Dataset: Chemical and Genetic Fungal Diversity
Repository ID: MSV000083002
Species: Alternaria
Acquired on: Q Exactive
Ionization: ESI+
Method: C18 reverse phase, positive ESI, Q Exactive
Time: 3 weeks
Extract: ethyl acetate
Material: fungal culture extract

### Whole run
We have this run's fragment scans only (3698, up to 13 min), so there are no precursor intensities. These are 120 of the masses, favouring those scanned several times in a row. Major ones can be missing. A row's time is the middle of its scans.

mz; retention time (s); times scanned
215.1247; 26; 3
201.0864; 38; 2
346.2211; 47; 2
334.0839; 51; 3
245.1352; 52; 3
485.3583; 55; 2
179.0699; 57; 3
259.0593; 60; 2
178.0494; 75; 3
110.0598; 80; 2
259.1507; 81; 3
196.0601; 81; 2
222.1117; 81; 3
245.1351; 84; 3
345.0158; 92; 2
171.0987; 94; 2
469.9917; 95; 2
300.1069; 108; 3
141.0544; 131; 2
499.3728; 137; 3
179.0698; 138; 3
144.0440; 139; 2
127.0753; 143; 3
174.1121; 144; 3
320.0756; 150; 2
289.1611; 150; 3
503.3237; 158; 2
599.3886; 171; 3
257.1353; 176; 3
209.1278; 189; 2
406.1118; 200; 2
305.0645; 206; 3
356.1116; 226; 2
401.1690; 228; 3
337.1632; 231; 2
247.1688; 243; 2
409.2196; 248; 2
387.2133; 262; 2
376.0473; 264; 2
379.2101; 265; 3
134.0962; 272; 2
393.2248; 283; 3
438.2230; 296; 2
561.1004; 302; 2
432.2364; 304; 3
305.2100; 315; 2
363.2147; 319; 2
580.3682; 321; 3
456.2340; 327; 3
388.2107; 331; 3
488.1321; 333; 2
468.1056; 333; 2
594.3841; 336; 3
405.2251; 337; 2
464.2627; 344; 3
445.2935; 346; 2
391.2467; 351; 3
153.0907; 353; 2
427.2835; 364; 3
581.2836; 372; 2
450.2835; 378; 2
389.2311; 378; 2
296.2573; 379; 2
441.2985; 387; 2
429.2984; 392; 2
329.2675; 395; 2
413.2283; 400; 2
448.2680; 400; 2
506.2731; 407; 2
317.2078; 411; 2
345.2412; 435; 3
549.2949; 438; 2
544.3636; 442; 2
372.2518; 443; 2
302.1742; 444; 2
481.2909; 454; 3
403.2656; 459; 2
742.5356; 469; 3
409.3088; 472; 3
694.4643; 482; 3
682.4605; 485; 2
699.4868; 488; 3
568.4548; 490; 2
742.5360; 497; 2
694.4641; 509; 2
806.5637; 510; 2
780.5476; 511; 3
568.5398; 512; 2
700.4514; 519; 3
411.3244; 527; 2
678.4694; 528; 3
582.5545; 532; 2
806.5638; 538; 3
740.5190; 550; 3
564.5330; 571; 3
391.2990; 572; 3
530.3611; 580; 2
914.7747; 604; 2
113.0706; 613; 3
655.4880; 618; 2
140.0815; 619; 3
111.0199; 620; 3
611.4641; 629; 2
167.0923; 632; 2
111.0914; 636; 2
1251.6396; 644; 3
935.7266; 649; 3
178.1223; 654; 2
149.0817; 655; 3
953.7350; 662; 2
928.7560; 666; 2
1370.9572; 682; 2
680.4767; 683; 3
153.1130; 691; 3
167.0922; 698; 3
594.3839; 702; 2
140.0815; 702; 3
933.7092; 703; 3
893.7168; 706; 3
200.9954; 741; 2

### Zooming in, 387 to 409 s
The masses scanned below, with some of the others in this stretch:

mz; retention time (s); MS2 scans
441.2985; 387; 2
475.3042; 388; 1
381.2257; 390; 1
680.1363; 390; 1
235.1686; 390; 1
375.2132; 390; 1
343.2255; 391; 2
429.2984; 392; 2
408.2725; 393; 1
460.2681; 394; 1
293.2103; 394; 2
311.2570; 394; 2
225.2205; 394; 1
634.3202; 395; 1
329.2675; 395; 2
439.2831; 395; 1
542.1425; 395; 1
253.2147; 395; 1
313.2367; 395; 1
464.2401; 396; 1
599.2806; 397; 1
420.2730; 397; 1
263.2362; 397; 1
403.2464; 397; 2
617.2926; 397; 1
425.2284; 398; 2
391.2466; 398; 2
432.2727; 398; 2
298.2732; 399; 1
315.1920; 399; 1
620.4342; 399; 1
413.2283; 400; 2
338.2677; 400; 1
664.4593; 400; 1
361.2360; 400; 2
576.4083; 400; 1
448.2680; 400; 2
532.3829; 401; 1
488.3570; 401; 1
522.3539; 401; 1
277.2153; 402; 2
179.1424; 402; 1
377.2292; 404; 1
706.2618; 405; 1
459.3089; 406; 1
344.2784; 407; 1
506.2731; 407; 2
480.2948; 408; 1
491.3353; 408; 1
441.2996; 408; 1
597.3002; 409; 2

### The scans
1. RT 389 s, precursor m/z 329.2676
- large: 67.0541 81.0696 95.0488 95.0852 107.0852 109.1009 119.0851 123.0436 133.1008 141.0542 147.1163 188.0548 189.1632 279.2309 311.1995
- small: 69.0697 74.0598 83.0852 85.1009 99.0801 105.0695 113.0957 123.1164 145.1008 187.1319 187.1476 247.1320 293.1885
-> A weak lead: FA 19:1;O2, C19H36O4, [M+H]+. (p = 0.52).
Annotated peaks: m/z 279.2309 C18H31O2+; m/z 187.1319 C10H19O3+; m/z 147.1163 C11H15+; m/z 145.1008 C11H13+; m/z 141.0542 C7H9O3+; m/z 133.1008 C10H13+; m/z 123.1164 C9H15+; m/z 123.0436 C7H7O2+; m/z 119.0851 C9H11+; m/z 113.0957 C7H13O+; m/z 109.1009 C8H13+; m/z 107.0852 C8H11+; m/z 105.0695 C8H9+; m/z 99.0801 C6H11O+; m/z 95.0852 C7H11+; m/z 95.0488 C6H7O+; m/z 85.1009 C6H13+; m/z 83.0852 C6H11+; m/z 81.0696 C6H9+; m/z 69.0697 C5H9+; m/z 67.0541 C5H7+

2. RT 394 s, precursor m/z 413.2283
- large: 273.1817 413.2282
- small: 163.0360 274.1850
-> Tentatively Tricycloalternarene D, CC(=O)COC(C)CCCC(C)C1=CCC2(C)OC3=C(CC12)C(=O)C(O)CC3 or a related isomer (C23H34O5, [M+Na]+). (p = 0.51).
Ranked candidates for C23H34O5 [M+Na]+: Tricycloalternarene D, CC(=O)COC(C)CCCC(C)C1=CCC2(C)OC3=C(CC12)C(=O)C(O)CC3 (0.42); CC(=O)OCC(C)CCCC(C)C1=CCC2(C)OC3=C(CC12)C(=O)C(O)CC3 (0.10); not listed (0.48)
Annotated peaks: m/z 413.2282 C23H34NaO5+ (precursor); m/z 273.1817 C16H26NaO2+; m/z 163.0360 C7H8NaO3+

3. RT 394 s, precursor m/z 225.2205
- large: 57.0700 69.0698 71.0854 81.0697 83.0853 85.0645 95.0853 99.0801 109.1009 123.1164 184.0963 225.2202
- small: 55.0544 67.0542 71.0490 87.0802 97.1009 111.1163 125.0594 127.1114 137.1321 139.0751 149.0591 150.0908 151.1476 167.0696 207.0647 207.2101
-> The ion is C15H29O+. (p = 1.00).
Annotated peaks: m/z 225.2202 C15H29O+ (precursor); m/z 207.2101 C15H27+ (loss of H2O); m/z 151.1476 C11H19+ (loss of C4H10O); m/z 137.1321 C10H17+ (loss of C5H12O); m/z 127.1114 C8H15O+ (loss of C7H14); m/z 123.1164 C9H15+; m/z 111.1163 C8H15+; m/z 109.1009 C8H13+; m/z 99.0801 C6H11O+; m/z 97.1009 C7H13+; m/z 95.0853 C7H11+; m/z 87.0802 C5H11O+; m/z 85.0645 C5H9O+; m/z 83.0853 C6H11+; m/z 81.0697 C6H9+; m/z 71.0854 C5H11+; m/z 71.0490 C4H7O+; m/z 69.0698 C5H9+; m/z 67.0542 C5H7+; m/z 57.0700 C4H9+; m/z 55.0544 C4H7+

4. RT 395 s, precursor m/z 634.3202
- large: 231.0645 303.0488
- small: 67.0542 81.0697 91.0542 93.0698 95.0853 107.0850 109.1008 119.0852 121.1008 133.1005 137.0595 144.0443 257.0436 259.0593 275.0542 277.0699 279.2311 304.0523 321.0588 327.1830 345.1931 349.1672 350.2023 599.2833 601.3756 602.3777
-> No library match. Candidate ion formulas, none certain: C33H48NO11+, score 0.61. If C33H48NO11+: assigned product ions: 599.2833 C33H43O10+, 303.0488 C15H11O7+, 279.2311 C18H31O2+, 257.0436 C14H9O5+, 231.0645 C13H11O4+, 95.0853 C7H11+, 81.0697 C6H9+, 67.0542 C5H7+.

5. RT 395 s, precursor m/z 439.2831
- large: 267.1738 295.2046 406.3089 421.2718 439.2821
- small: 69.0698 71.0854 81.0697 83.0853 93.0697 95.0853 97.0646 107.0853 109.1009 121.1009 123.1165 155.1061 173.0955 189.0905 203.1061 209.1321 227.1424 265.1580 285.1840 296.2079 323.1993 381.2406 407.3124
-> The ion is C28H39O4+. (p = 0.97).
Annotated peaks: m/z 439.2821 C28H39O4+ (precursor); m/z 421.2718 C28H37O3+ (loss of H2O); m/z 381.2406 C25H33O3+ (loss of C3H6O); m/z 323.1993 C22H27O2+; m/z 295.2046 C21H27O+; m/z 285.1840 C19H25O2+; m/z 267.1738 C19H23O+; m/z 265.1580 C19H21O+; m/z 227.1424 C16H19O+; m/z 209.1321 C16H17+; m/z 203.1061 C13H15O2+; m/z 189.0905 C12H13O2+; m/z 173.0955 C12H13O+; m/z 155.1061 C9H15O2+; m/z 123.1165 C9H15+; m/z 109.1009 C8H13+; m/z 107.0853 C8H11+; m/z 97.0646 C6H9O+; m/z 95.0853 C7H11+; m/z 93.0697 C7H9+; m/z 83.0853 C6H11+; m/z 81.0697 C6H9+; m/z 71.0854 C5H11+; m/z 69.0698 C5H9+

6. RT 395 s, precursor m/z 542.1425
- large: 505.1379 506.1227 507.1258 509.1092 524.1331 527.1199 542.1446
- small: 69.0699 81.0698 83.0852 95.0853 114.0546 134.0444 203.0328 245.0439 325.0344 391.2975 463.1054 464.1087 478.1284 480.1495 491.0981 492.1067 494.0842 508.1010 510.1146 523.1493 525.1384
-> The ion is C30H24NO9+. (p = 0.97).
Annotated peaks: m/z 542.1446 C30H24NO9+ (precursor); m/z 527.1199 C29H21NO9+•; m/z 524.1331 C30H22NO8+ (loss of H2O); m/z 509.1092 C29H19NO8+•; m/z 506.1227 C30H20NO7+ (loss of 2 H2O); m/z 494.0842 C28H16NO8+; m/z 478.1284 C29H20NO6+ (loss of CH2O2 + H2O); m/z 245.0439 C13H9O5+; m/z 203.0328 C11H7O4+; m/z 134.0444 C4H8NO4+; m/z 114.0546 C5H8NO2+; m/z 69.0699 C5H9+

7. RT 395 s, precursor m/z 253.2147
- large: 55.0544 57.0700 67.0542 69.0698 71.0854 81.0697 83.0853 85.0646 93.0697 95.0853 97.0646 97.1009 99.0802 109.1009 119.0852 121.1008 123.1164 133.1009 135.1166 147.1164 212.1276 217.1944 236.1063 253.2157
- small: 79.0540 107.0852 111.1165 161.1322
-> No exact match. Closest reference: FA 18:2;O ([M+H-H2O]+ 279.2319), shifted by -26.0157 (-C2H2). (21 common, 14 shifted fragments) Ion formula C16H29O2+. Treat the relationship as a lead only.
Annotated peaks: m/z 253.2157 C16H29O2+ (precursor); m/z 217.1944 C16H25+ (loss of 2 H2O); m/z 135.1166 C10H15+; m/z 133.1009 C10H13+; m/z 123.1164 C9H15+; m/z 119.0852 C9H11+; m/z 111.1165 C8H15+; m/z 109.1009 C8H13+; m/z 107.0852 C8H11+; m/z 99.0802 C6H11O+; m/z 97.1009 C7H13+; m/z 97.0646 C6H9O+; m/z 95.0853 C7H11+; m/z 93.0697 C7H9+; m/z 85.0646 C5H9O+; m/z 83.0853 C6H11+; m/z 81.0697 C6H9+; m/z 79.0540 C6H7+; m/z 71.0854 C5H11+; m/z 69.0698 C5H9+; m/z 67.0542 C5H7+; m/z 57.0700 C4H9+; m/z 55.0544 C4H7+

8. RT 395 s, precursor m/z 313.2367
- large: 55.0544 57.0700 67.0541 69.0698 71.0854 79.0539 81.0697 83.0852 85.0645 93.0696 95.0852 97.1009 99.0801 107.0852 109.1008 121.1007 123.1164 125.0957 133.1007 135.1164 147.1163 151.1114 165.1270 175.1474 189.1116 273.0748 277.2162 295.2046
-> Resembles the [M+H-H2O]+ spectrum of FA 18:2;O (m/z 279.2319); the precursor differs by +H2O2. 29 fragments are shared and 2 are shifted. That gives C18H33O4+. The formula is firmer than the structure.
Annotated peaks: m/z 277.2162 C18H29O2+ (loss of 2 H2O); m/z 165.1270 C11H17O+; m/z 147.1163 C11H15+; m/z 135.1164 C10H15+; m/z 133.1007 C10H13+; m/z 123.1164 C9H15+; m/z 109.1008 C8H13+; m/z 107.0852 C8H11+; m/z 99.0801 C6H11O+; m/z 97.1009 C7H13+; m/z 95.0852 C7H11+; m/z 93.0696 C7H9+; m/z 83.0852 C6H11+; m/z 81.0697 C6H9+; m/z 79.0539 C6H7+; m/z 71.0854 C5H11+; m/z 69.0698 C5H9+; m/z 67.0541 C5H7+; m/z 57.0700 C4H9+; m/z 55.0544 C4H7+

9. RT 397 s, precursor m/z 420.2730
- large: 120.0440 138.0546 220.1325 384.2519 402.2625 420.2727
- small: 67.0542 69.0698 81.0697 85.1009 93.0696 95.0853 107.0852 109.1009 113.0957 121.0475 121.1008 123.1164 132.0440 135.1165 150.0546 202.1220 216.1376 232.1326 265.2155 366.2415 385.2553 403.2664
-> The ion is C24H38NO5+. (p = 0.95).
Annotated peaks: m/z 420.2727 C24H38NO5+ (precursor); m/z 402.2625 C24H36NO4+ (loss of H2O); m/z 384.2519 C24H34NO3+ (loss of 2 H2O); m/z 366.2415 C24H32NO2+ (loss of 3 H2O); m/z 265.2155 C17H29O2+; m/z 220.1325 C13H18NO2+; m/z 216.1376 C14H18NO+; m/z 202.1220 C13H16NO+; m/z 138.0546 C7H8NO2+; m/z 120.0440 C7H6NO+; m/z 113.0957 C7H13O+; m/z 95.0853 C7H11+; m/z 85.1009 C6H13+; m/z 81.0697 C6H9+; m/z 67.0542 C5H7+

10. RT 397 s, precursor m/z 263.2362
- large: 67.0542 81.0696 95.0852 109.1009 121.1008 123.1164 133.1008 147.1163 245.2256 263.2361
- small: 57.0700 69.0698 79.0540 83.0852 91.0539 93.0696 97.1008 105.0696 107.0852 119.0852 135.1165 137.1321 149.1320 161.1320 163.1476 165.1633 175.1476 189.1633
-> The ion is C18H31O+. (p = 1.00). Class: Fatty Acyls.
Annotated peaks: m/z 263.2361 C18H31O+ (precursor); m/z 245.2256 C18H29+ (loss of H2O); m/z 189.1633 C14H21+ (loss of C4H10O); m/z 175.1476 C13H19+ (loss of C5H12O); m/z 165.1633 C12H21+ (loss of C6H10O); m/z 163.1476 C12H19+; m/z 161.1320 C12H17+; m/z 149.1320 C11H17+; m/z 147.1163 C11H15+; m/z 137.1321 C10H17+; m/z 135.1165 C10H15+; m/z 133.1008 C10H13+; m/z 123.1164 C9H15+; m/z 119.0852 C9H11+; m/z 109.1009 C8H13+; m/z 107.0852 C8H11+; m/z 105.0696 C8H9+; m/z 97.1008 C7H13+; m/z 95.0852 C7H11+; m/z 93.0696 C7H9+; m/z 91.0539 C7H7+; m/z 83.0852 C6H11+; m/z 81.0696 C6H9+; m/z 79.0540 C6H7+; m/z 69.0698 C5H9+; m/z 67.0542 C5H7+; m/z 57.0700 C4H9+

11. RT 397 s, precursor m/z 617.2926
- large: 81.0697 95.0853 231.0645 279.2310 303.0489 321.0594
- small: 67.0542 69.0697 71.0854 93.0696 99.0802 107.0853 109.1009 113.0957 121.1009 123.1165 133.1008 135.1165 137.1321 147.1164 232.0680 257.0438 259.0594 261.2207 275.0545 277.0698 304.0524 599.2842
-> Best ion formula, uncertain: C33H45O11+. (p = 0.60).
Annotated peaks: m/z 599.2842 C33H43O10+ (loss of H2O); m/z 321.0594 C15H13O8+; m/z 303.0489 C15H11O7+; m/z 279.2310 C18H31O2+; m/z 277.0698 C14H13O6+; m/z 275.0545 C14H11O6+; m/z 259.0594 C14H11O5+; m/z 257.0438 C14H9O5+; m/z 231.0645 C13H11O4+; m/z 123.1165 C9H15+; m/z 109.1009 C8H13+; m/z 99.0802 C6H11O+; m/z 95.0853 C7H11+; m/z 81.0697 C6H9+; m/z 71.0854 C5H11+; m/z 67.0542 C5H7+

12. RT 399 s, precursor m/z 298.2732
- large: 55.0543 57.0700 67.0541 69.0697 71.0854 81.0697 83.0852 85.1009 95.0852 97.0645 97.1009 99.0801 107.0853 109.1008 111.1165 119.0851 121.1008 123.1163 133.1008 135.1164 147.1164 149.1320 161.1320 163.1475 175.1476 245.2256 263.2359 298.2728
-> The ion is C18H36NO2+. (p = 1.00).
Annotated peaks: m/z 298.2728 C18H36NO2+ (precursor); m/z 263.2359 C18H31O+ (loss of H2O + NH3); m/z 245.2256 C18H29+ (loss of 2 H2O + NH3); m/z 163.1475 C12H19+; m/z 161.1320 C12H17+; m/z 149.1320 C11H17+; m/z 147.1164 C11H15+; m/z 135.1164 C10H15+; m/z 133.1008 C10H13+; m/z 123.1163 C9H15+; m/z 119.0851 C9H11+; m/z 111.1165 C8H15+; m/z 109.1008 C8H13+; m/z 107.0853 C8H11+; m/z 99.0801 C6H11O+; m/z 97.1009 C7H13+; m/z 97.0645 C6H9O+; m/z 95.0852 C7H11+; m/z 85.1009 C6H13+; m/z 83.0852 C6H11+; m/z 81.0697 C6H9+; m/z 71.0854 C5H11+; m/z 69.0697 C5H9+; m/z 67.0541 C5H7+; m/z 57.0700 C4H9+; m/z 55.0543 C4H7+

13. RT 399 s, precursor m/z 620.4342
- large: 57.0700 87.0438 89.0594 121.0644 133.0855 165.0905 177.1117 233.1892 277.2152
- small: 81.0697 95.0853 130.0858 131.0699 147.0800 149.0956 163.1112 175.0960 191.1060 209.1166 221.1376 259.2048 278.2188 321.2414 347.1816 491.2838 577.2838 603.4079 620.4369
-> Level 3: related to the [M+NH4]+ ion of Nonoxynol-9, CCCCCCCCCc1ccc(OCCOCCOCCOCCOCCOCCOCCOCCOCCO)cc1, with -CH2 (-14.0157 Da). 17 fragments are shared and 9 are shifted. Formula C32H58O10, [M+NH4]+. Most simply one CH2 fewer (demethylated form or lower homolog), position undetermined. The scaffold is a hypothesis.
Annotated peaks: m/z 620.4369 C32H62NO10+ (precursor); m/z 603.4079 C32H59O10+ (loss of NH3); m/z 491.2838 C24H43O10+; m/z 321.2414 C20H33O3+; m/z 277.2152 C18H29O2+; m/z 259.2048 C18H27O+; m/z 233.1892 C16H25O+; m/z 221.1376 C10H21O5+; m/z 209.1166 C12H17O3+; m/z 191.1060 C12H15O2+; m/z 177.1117 C8H17O4+; m/z 175.0960 C8H15O4+; m/z 165.0905 C10H13O2+; m/z 163.1112 C11H15O+; m/z 149.0956 C10H13O+; m/z 147.0800 C10H11O+; m/z 133.0855 C6H13O3+; m/z 131.0699 C6H11O3+; m/z 121.0644 C8H9O+; m/z 89.0594 C4H9O2+; m/z 87.0438 C4H7O2+; m/z 57.0700 C4H9+

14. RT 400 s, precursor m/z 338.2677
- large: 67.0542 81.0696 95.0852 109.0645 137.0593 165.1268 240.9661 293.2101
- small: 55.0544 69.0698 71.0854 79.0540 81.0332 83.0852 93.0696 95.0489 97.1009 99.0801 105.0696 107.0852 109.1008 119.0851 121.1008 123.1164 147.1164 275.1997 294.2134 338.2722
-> The ion is C20H36NO3+. (p = 0.99).
Annotated peaks: m/z 293.2101 C18H29O3+ (loss of C2H7N); m/z 275.1997 C18H27O2+; m/z 165.1268 C11H17O+; m/z 147.1164 C11H15+; m/z 137.0593 C8H9O2+; m/z 123.1164 C9H15+; m/z 119.0851 C9H11+; m/z 109.1008 C8H13+; m/z 109.0645 C7H9O+; m/z 107.0852 C8H11+; m/z 105.0696 C8H9+; m/z 99.0801 C6H11O+; m/z 97.1009 C7H13+; m/z 95.0852 C7H11+; m/z 95.0489 C6H7O+; m/z 93.0696 C7H9+; m/z 83.0852 C6H11+; m/z 81.0696 C6H9+; m/z 81.0332 C5H5O+; m/z 79.0540 C6H7+; m/z 71.0854 C5H11+; m/z 69.0698 C5H9+; m/z 67.0542 C5H7+; m/z 55.0544 C4H7+

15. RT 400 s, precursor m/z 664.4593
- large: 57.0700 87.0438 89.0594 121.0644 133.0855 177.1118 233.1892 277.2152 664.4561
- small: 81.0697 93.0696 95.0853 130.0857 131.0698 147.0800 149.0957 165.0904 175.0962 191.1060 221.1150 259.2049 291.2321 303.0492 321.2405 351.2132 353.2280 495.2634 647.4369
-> C34H66NO11+; most likely C34H62O11 as [M+NH4]+. No structure assigned. (p = 0.98).
Ranked candidates for C34H62O11 [M+NH4]+: Oxtoxynol-10, CC(C)(C)CC(C)(C)c1ccc(OCCOCCOCCOCCOCCOCCOCCOCCOCCOCCO)cc1 (0.48); CCCCCCCCc1ccc(OCCOCCOCCOCCOCCOCCOCCOCCOCCOCCO)cc1 (0.10); not listed (0.42)
Annotated peaks: m/z 664.4561 C34H66NO11+ (precursor); m/z 647.4369 C34H63O11+ (loss of NH3); m/z 321.2405 C20H33O3+; m/z 291.2321 C19H31O2+; m/z 277.2152 C18H29O2+; m/z 259.2049 C18H27O+; m/z 233.1892 C16H25O+; m/z 191.1060 C12H15O2+; m/z 177.1118 C8H17O4+; m/z 175.0962 C8H15O4+; m/z 165.0904 C10H13O2+; m/z 149.0957 C10H13O+; m/z 147.0800 C10H11O+; m/z 133.0855 C6H13O3+; m/z 131.0698 C6H11O3+; m/z 121.0644 C8H9O+; m/z 95.0853 C7H11+; m/z 93.0696 C7H9+; m/z 89.0594 C4H9O2+; m/z 87.0438 C4H7O2+; m/z 81.0697 C6H9+; m/z 57.0700 C4H9+

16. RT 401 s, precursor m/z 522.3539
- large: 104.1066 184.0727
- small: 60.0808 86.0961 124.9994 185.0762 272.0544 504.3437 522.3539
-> lysophosphatidylcholine; LPC 18:1; C26H52NO7P; [M+H]+.
Annotated peaks: m/z 522.3539 C26H53NO7P+ (precursor); m/z 504.3437 C26H51NO6P+ (loss of H2O); m/z 184.0727 C5H15NO4P+; m/z 124.9994 C2H6O4P+; m/z 104.1066 C5H14NO+; m/z 86.0961 C5H12N+

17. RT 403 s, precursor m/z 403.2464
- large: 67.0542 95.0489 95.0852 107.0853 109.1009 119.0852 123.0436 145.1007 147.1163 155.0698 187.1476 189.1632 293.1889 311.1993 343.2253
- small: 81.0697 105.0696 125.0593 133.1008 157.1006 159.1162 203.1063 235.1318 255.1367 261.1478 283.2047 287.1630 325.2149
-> C24H35O5+; most likely C24H34O5 as [M+H]+. No structure assigned. (p = 0.80). Class: Prenol lipids.
Annotated peaks: m/z 343.2253 C22H31O3+ (loss of C2H4O2); m/z 325.2149 C22H29O2+ (loss of C2H6O3); m/z 311.1993 C21H27O2+ (loss of C3H8O3); m/z 293.1889 C21H25O+; m/z 287.1630 C18H23O3+; m/z 283.2047 C20H27O+; m/z 261.1478 C16H21O3+; m/z 255.1367 C17H19O2+; m/z 235.1318 C14H19O3+; m/z 203.1063 C13H15O2+; m/z 189.1632 C14H21+; m/z 187.1476 C14H19+; m/z 159.1162 C12H15+; m/z 157.1006 C12H13+; m/z 155.0698 C8H11O3+; m/z 147.1163 C11H15+; m/z 145.1007 C11H13+; m/z 133.1008 C10H13+; m/z 125.0593 C7H9O2+; m/z 123.0436 C7H7O2+; m/z 119.0852 C9H11+; m/z 109.1009 C8H13+; m/z 107.0853 C8H11+; m/z 105.0696 C8H9+; m/z 95.0852 C7H11+; m/z 95.0489 C6H7O+; m/z 81.0697 C6H9+; m/z 67.0542 C5H7+

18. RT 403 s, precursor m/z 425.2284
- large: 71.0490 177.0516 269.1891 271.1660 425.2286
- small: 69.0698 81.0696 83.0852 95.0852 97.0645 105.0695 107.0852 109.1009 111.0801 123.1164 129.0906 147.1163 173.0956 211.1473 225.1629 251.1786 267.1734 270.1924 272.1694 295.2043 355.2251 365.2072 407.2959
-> Appears at about the same time as scan 17, and together they fit one molecule, C24H34O5, as [M+H]+ there and [M+Na]+ here. That would make the ion C24H34NaO5+.
Annotated peaks: m/z 425.2286 C24H34NaO5+ (precursor); m/z 365.2072 C22H30NaO3+ (loss of C2H4O2); m/z 355.2251 C23H31O3+ (loss of CH3NaO2); m/z 295.2043 C21H27O+; m/z 271.1660 C16H24NaO2+; m/z 269.1891 C19H25O+; m/z 267.1734 C19H23O+; m/z 251.1786 C19H23+; m/z 225.1629 C17H21+; m/z 211.1473 C16H19+; m/z 177.0516 C8H10NaO3+; m/z 173.0956 C12H13O+; m/z 147.1163 C11H15+; m/z 129.0906 C7H13O2+; m/z 123.1164 C9H15+; m/z 111.0801 C7H11O+; m/z 109.1009 C8H13+; m/z 107.0852 C8H11+; m/z 105.0695 C8H9+; m/z 97.0645 C6H9O+; m/z 95.0852 C7H11+; m/z 83.0852 C6H11+; m/z 81.0696 C6H9+; m/z 71.0490 C4H7O+; m/z 69.0698 C5H9+

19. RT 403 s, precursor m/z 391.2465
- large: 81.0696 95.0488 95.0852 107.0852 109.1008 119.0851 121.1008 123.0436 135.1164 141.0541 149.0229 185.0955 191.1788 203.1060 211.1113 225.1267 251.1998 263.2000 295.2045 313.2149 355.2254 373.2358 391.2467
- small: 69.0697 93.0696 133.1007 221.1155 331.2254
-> Comes out with scan 2, and together they fit one molecule, C23H34O5, as [M+Na]+ there and [M+H]+ here. The ion is then C23H35O5+.
Annotated peaks: m/z 391.2467 C23H35O5+ (precursor); m/z 373.2358 C23H33O4+ (loss of H2O); m/z 355.2254 C23H31O3+ (loss of 2 H2O); m/z 331.2254 C21H31O3+ (loss of C2H4O2); m/z 313.2149 C21H29O2+ (loss of C2H6O3); m/z 295.2045 C21H27O+; m/z 263.2000 C17H27O2+; m/z 251.1998 C16H27O2+; m/z 211.1113 C15H15O+; m/z 203.1060 C13H15O2+; m/z 191.1788 C14H23+; m/z 185.0955 C13H13O+; m/z 149.0229 C8H5O3+; m/z 141.0541 C7H9O3+; m/z 135.1164 C10H15+; m/z 133.1007 C10H13+; m/z 123.0436 C7H7O2+; m/z 119.0851 C9H11+; m/z 109.1008 C8H13+; m/z 107.0852 C8H11+; m/z 95.0852 C7H11+; m/z 95.0488 C6H7O+; m/z 93.0696 C7H9+; m/z 81.0696 C6H9+; m/z 69.0697 C5H9+

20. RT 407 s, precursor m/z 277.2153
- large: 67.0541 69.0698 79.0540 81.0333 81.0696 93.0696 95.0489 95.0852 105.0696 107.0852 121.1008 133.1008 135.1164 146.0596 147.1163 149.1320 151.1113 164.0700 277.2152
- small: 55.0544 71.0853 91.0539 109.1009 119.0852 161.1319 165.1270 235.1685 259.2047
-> The ion is C18H29O2+. (p = 1.00).
Annotated peaks: m/z 277.2152 C18H29O2+ (precursor); m/z 259.2047 C18H27O+ (loss of H2O); m/z 235.1685 C15H23O2+ (loss of C3H6); m/z 165.1270 C11H17O+; m/z 161.1319 C12H17+; m/z 151.1113 C10H15O+; m/z 149.1320 C11H17+; m/z 147.1163 C11H15+; m/z 135.1164 C10H15+; m/z 133.1008 C10H13+; m/z 119.0852 C9H11+; m/z 109.1009 C8H13+; m/z 107.0852 C8H11+; m/z 105.0696 C8H9+; m/z 95.0852 C7H11+; m/z 95.0489 C6H7O+; m/z 93.0696 C7H9+; m/z 91.0539 C7H7+; m/z 81.0696 C6H9+; m/z 81.0333 C5H5O+; m/z 79.0540 C6H7+; m/z 71.0853 C5H11+; m/z 69.0698 C5H9+; m/z 67.0541 C5H7+; m/z 55.0544 C4H7+

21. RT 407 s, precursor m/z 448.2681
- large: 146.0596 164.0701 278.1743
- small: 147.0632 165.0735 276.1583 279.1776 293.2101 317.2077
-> Best ion formula, uncertain: C25H38NO6+. This scan alone may not settle the call. (p = 0.75).
Annotated peaks: m/z 278.1743 C16H24NO3+; m/z 164.0701 C9H10NO2+; m/z 146.0596 C9H8NO+

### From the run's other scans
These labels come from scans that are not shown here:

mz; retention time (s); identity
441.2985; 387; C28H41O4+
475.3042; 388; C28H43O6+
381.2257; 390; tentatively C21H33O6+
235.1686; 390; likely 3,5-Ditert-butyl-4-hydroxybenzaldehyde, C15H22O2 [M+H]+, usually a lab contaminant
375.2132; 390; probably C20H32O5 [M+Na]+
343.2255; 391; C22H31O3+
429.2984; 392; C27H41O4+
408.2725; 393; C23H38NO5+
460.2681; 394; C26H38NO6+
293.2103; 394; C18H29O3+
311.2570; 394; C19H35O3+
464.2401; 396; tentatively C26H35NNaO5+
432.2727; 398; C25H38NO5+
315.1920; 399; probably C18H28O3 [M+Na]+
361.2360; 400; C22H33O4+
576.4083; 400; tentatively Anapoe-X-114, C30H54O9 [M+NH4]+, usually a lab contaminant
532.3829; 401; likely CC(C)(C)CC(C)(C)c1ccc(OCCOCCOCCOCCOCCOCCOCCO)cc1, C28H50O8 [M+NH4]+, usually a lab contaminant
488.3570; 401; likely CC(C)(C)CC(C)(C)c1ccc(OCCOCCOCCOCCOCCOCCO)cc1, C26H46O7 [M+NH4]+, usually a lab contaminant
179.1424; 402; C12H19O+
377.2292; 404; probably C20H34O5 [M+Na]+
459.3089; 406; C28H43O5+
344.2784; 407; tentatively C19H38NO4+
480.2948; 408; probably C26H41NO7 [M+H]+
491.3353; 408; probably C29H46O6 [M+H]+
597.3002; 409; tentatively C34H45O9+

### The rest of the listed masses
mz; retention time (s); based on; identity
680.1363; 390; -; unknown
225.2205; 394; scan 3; C15H29O+
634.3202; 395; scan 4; unknown
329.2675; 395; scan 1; tentatively FA 19:1;O2, C19H36O4 [M+H]+
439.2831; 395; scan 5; C28H39O4+
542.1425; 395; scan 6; C30H24NO9+
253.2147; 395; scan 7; C16H29O2+
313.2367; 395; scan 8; C18H33O4+
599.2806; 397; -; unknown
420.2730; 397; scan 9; C24H38NO5+
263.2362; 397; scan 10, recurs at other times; C18H31O+ (perhaps background, or a peak's tail)
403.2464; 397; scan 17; probably C24H34O5 [M+H]+
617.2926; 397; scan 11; tentatively C33H45O11+
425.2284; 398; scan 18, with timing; probably [M+Na]+ of the molecule that gives 403.2464 (C24H34O5)
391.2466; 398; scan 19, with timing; probably [M+H]+ of the molecule that gives 413.2283 (tentatively Tricycloalternarene D or an isomer)
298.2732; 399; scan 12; C18H36NO2+
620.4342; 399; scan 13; probably C32H58O10 [M+NH4]+, in a PEG-type series, so probably a contaminant
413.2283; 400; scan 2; tentatively Tricycloalternarene D or an isomer, C23H34O5 [M+Na]+
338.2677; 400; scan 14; C20H36NO3+
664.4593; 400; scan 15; probably C34H62O11 [M+NH4]+, in a PEG-type series, so probably a contaminant
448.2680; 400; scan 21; tentatively C25H38NO6+
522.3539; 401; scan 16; LPC 18:1, C26H52NO7P [M+H]+
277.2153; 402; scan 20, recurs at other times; C18H29O2+ (perhaps background, or a peak's tail)
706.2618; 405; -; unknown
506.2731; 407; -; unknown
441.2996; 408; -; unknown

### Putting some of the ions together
- At 397 s, 2 masses probably come from one molecule, C24H34O5: 403.2464 [M+H]+ and 425.2284 [M+Na]+.
- At 400 s, 2 masses probably come from one molecule, tentatively Tricycloalternarene D or an isomer (C23H34O5): 413.2283 [M+Na]+ and 391.2466 [M+H]+.